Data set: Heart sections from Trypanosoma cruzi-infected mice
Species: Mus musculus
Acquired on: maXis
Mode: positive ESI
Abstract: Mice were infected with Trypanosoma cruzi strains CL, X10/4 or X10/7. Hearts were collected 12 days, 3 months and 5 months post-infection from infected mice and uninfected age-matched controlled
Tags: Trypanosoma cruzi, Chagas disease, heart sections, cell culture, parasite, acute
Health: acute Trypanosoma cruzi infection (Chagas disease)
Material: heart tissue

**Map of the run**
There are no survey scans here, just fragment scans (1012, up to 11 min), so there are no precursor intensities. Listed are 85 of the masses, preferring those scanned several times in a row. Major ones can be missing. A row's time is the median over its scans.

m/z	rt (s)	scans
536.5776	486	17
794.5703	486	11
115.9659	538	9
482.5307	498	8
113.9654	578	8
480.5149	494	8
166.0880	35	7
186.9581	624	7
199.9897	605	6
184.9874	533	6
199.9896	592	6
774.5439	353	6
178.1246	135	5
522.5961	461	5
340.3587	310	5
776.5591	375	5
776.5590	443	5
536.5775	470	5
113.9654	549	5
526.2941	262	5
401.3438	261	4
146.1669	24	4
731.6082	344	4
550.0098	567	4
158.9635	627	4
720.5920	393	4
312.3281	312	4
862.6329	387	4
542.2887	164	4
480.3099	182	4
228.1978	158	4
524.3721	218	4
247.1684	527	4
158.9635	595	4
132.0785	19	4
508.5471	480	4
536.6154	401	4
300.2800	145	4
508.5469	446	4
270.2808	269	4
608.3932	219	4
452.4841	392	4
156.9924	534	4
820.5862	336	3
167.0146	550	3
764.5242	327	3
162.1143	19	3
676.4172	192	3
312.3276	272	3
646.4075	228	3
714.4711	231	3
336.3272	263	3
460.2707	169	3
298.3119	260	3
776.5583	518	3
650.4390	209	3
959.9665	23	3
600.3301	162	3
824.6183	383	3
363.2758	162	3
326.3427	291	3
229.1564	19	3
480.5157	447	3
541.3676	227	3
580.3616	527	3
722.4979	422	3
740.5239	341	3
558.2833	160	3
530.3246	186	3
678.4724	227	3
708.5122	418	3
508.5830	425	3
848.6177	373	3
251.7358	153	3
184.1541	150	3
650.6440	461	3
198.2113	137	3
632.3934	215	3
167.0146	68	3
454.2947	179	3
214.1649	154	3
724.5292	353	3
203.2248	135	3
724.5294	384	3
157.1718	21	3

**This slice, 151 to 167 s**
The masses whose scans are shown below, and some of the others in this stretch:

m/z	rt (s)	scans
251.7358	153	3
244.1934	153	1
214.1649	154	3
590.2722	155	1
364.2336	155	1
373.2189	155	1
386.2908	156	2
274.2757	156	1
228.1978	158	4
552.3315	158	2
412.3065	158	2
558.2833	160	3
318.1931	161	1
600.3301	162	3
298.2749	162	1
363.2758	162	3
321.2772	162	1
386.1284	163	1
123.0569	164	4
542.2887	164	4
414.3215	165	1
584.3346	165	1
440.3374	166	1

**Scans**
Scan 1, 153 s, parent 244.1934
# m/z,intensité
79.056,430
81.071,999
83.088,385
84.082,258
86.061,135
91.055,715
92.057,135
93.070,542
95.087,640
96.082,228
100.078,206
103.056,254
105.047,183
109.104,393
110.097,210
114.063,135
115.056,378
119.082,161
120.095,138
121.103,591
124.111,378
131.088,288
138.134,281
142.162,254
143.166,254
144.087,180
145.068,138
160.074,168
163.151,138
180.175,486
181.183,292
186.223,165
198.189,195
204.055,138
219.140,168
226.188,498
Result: Best ion formula, uncertain: C13H26NO3+.

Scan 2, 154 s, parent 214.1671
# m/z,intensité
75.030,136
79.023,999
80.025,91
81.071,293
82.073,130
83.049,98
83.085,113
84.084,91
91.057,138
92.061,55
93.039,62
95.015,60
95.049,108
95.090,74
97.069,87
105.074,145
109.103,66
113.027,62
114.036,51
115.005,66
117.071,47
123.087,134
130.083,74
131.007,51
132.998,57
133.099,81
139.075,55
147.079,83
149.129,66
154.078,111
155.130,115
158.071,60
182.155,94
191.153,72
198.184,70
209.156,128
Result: No formula scored well. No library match.

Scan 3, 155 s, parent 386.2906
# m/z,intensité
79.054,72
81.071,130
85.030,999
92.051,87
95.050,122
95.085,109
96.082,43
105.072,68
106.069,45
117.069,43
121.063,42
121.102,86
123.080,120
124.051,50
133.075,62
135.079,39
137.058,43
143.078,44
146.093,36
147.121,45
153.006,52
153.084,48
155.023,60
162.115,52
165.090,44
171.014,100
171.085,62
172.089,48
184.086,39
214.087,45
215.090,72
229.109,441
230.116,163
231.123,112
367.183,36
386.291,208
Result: Best ion formula, uncertain: C21H40NO5+. Confidence 0.61.
Peaks:
  79.054 C6H7+
  81.071 C6H9+
  85.030 C4H5O2+
  92.051 C6H6N+
  95.050 C6H7O+
  95.085 C7H11+
  96.082 C6H10N+
  117.069 C9H9+
  121.102 C9H13+
  123.080 C8H11O+
  165.090 C10H13O2+
  215.090 C10H15O5+
  229.109 C11H17O5+
  231.123 C11H19O5+
  386.291 C21H40NO5+ precursor

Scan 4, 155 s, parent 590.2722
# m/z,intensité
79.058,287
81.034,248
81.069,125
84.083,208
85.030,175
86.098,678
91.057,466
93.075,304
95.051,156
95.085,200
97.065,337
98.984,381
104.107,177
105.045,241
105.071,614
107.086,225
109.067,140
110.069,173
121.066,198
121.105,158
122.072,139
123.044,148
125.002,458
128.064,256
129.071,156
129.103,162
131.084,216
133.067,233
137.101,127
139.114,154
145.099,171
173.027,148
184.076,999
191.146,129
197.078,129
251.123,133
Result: Fragments with one fitting formula: 129.071 C10H9+, 104.107 C5H14NO+. Possible markers: 104.107 (choline). No formula scored well. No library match.

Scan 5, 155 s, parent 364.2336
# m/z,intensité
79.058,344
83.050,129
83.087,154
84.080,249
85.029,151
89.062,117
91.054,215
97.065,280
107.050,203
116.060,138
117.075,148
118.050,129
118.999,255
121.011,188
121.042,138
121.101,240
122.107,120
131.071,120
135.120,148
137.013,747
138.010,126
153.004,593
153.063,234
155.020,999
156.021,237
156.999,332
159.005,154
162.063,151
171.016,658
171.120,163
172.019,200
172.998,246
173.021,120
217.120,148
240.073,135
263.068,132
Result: Fragments with one fitting formula: 118.050 C4H8NO3+, 85.029 C4H5O2+, 84.080 C5H10N+. Possible markers: 84.080 (lysine or pipecolate immonium). No formula scored well. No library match.

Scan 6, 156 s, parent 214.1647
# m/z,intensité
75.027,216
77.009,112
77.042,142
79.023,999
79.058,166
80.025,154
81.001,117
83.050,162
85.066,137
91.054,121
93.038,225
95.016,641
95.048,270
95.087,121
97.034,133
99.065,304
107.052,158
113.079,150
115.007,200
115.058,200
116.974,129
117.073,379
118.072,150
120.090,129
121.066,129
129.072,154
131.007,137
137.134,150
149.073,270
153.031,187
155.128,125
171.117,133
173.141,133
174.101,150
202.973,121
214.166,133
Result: Fragments with one fitting formula: 137.134 C10H17+, 95.087 C7H11+. No formula scored well. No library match.

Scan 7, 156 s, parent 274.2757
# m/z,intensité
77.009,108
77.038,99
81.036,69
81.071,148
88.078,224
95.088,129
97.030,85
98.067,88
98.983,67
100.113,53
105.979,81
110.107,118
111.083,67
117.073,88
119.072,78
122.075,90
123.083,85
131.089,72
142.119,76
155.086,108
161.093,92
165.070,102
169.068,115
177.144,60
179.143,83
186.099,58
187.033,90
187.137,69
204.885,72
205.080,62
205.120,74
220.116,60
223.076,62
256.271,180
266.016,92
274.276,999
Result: Best ion formula, uncertain: C16H36NO2+. A better scan would help confirm this.

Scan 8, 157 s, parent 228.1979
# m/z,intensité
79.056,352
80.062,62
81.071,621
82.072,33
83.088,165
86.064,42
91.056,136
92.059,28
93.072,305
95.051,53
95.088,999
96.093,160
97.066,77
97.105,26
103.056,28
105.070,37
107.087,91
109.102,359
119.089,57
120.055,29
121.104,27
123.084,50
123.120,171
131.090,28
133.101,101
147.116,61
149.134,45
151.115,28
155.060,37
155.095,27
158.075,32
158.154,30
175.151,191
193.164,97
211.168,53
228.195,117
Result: Ion formula C13H26NO2+; adduct and structure open. A better scan would help confirm this. Much of the strong signal is not assigned to this ion.

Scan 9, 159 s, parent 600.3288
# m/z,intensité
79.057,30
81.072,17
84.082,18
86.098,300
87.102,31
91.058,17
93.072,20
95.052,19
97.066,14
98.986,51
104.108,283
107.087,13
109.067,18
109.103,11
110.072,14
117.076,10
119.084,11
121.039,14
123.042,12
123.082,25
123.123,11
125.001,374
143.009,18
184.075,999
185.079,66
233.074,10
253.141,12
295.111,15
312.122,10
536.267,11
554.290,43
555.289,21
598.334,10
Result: Ion C30H51NO9P+, likely [M+H]+ of C30H50NO9P; structure open. Confidence 0.71.
Peaks:
  86.098 C5H12N+
  98.986 H4O4P+
  104.108 C5H14NO+
  554.290 C28H45NO8P+ (C2H6O lost)

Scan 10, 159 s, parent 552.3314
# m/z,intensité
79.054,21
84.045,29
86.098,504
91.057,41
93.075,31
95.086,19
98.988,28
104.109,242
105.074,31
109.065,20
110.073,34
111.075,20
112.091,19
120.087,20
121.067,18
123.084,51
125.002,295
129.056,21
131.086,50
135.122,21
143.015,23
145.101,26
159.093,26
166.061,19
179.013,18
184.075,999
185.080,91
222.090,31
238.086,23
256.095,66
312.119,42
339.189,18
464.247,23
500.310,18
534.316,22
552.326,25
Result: A weak lead: PC 18:1;O, C26H50NO9P, [M+H]+. Confidence 0.72.
Peaks:
  86.098 C5H12N+
  104.109 C5H14NO+
  131.086 C10H11+
  312.119 C11H23NO7P+
  552.326 C26H51NO9P+ precursor

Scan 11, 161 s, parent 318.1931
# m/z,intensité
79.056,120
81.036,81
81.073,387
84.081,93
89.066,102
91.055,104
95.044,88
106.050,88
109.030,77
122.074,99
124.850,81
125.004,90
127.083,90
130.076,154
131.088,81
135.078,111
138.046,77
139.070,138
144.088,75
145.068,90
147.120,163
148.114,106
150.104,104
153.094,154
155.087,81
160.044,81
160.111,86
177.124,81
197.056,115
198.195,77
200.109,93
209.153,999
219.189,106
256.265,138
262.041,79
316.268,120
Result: Fragments with one fitting formula: 91.055 C7H7+, 84.081 C5H10N+, 79.056 C6H7+. No formula scored well. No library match.

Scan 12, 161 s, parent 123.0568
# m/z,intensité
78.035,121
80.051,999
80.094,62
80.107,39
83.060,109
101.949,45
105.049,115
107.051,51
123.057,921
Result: Neutral losses: HNCO to 80.051, CH3NO to 78.035. No formula scored well. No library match.

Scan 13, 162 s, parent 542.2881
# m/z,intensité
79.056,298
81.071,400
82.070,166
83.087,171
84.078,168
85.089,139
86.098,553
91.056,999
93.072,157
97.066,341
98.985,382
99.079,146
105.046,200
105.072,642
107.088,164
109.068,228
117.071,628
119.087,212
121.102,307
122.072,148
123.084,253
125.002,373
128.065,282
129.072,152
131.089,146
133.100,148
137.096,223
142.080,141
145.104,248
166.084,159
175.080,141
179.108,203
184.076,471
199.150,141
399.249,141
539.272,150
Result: Best ion formula, uncertain: C27H45NO8P+. Confidence 0.53.
Peaks:
  81.071 C6H9+
  83.087 C6H11+
  86.098 C5H12N+
  91.056 C7H7+
  97.066 C6H9O+
  98.985 H4O4P+
  99.079 C6H11O+
  117.071 C9H9+
  119.087 C9H11+
  121.102 C9H13+
  129.072 C10H9+
  133.100 C10H13+
  137.096 C9H13O+
  179.108 C11H15O2+
  184.076 C12H10NO+
  199.150 C15H19+

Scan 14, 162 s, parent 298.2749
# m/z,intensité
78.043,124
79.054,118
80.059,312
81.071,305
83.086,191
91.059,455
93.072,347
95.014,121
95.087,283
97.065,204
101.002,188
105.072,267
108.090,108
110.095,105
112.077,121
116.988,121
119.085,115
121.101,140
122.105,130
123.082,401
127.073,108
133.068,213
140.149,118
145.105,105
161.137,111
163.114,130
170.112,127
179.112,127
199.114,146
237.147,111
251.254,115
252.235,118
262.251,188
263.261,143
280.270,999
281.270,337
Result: Best ion formula, uncertain: C18H36NO2+. Much of the strong signal is not assigned to this ion.

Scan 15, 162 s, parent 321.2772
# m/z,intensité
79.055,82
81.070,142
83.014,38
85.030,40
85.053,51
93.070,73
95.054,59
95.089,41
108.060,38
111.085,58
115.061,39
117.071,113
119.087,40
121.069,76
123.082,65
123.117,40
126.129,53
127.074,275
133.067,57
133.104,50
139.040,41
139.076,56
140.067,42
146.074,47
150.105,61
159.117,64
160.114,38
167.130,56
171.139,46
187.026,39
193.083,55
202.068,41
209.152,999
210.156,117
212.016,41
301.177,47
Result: Best ion formula, uncertain: C21H37O2+. A better scan would help confirm this.

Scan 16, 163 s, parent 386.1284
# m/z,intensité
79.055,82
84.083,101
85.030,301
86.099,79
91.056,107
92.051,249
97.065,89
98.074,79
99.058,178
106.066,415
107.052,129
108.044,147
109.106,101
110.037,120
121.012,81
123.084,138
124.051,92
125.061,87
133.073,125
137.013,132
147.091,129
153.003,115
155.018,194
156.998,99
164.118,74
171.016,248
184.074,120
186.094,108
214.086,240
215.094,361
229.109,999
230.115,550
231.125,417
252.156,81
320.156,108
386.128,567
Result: Ion C18H20N5O3S+, likely [M+H]+ of C18H19N5O3S; structure open. Confidence 0.83.
Possible structures for C18H19N5O3S [M+H]+ (probability):
  COc1ccc(C)c(Nc2nccnc2NS(=O)(=O)c2cccc(N)c2)c1: 0.21
  none of these: 0.79
Peaks:
  79.055 C6H7+
  85.030 C4H5O2+
  91.056 C4H11S+
  92.051 C6H6N+
  97.065 C6H9O+
  106.066 C7H8N+
  107.052 C4H11OS+
  108.044 C6H6NO+
  121.012 C7H5S+
  124.051 C5H6N3O+
  125.061 C7H9O2+
  147.091 C9H11N2+
  153.003 C4HN4O3+
  155.018 C7H7O2S+
  164.118 C9H14N3+
  214.086 C13H12NO2+
  229.109 C12H13N4O+
  231.125 C12H15N4O+
  386.128 C18H20N5O3S+ precursor

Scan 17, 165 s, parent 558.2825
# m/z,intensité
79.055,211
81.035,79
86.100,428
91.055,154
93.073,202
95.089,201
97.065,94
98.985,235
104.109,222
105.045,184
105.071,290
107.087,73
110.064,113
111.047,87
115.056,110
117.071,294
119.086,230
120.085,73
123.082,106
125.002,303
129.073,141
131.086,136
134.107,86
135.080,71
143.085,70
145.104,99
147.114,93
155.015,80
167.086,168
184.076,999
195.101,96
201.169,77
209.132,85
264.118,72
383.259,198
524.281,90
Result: Fragments with one fitting formula: 119.086 C9H11+, 117.071 C9H9+, 107.087 C8H11+, 91.055 C7H7+, 81.035 C5H5O+, 79.055 C6H7+. Possible markers: 91.055 (benzyl or tropylium). No formula scored well. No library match.

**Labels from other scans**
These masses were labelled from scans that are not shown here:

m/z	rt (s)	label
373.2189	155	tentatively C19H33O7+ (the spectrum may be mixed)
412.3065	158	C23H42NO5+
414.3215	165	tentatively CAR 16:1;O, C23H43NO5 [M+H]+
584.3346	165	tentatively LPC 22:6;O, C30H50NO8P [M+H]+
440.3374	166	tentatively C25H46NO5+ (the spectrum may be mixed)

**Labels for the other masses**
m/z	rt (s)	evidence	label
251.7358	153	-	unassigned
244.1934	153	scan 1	tentatively C13H26NO3+
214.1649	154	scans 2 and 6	unassigned
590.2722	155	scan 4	unassigned
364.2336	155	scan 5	unassigned
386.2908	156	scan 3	tentatively C21H40NO5+
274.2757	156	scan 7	tentatively C16H36NO2+
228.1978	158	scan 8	probably C13H26NO2+ (the spectrum may be mixed)
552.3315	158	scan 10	tentatively PC 18:1;O, C26H50NO9P [M+H]+
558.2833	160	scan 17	unassigned
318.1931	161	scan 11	unassigned
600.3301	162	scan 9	probably C30H50NO9P [M+H]+
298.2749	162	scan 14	tentatively C18H36NO2+ (the spectrum may be mixed)
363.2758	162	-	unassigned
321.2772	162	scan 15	tentatively C21H37O2+
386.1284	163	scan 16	probably C18H19N5O3S [M+H]+
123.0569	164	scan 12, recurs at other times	unassigned (perhaps background, or a peak's tail)
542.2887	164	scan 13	tentatively C27H45NO8P+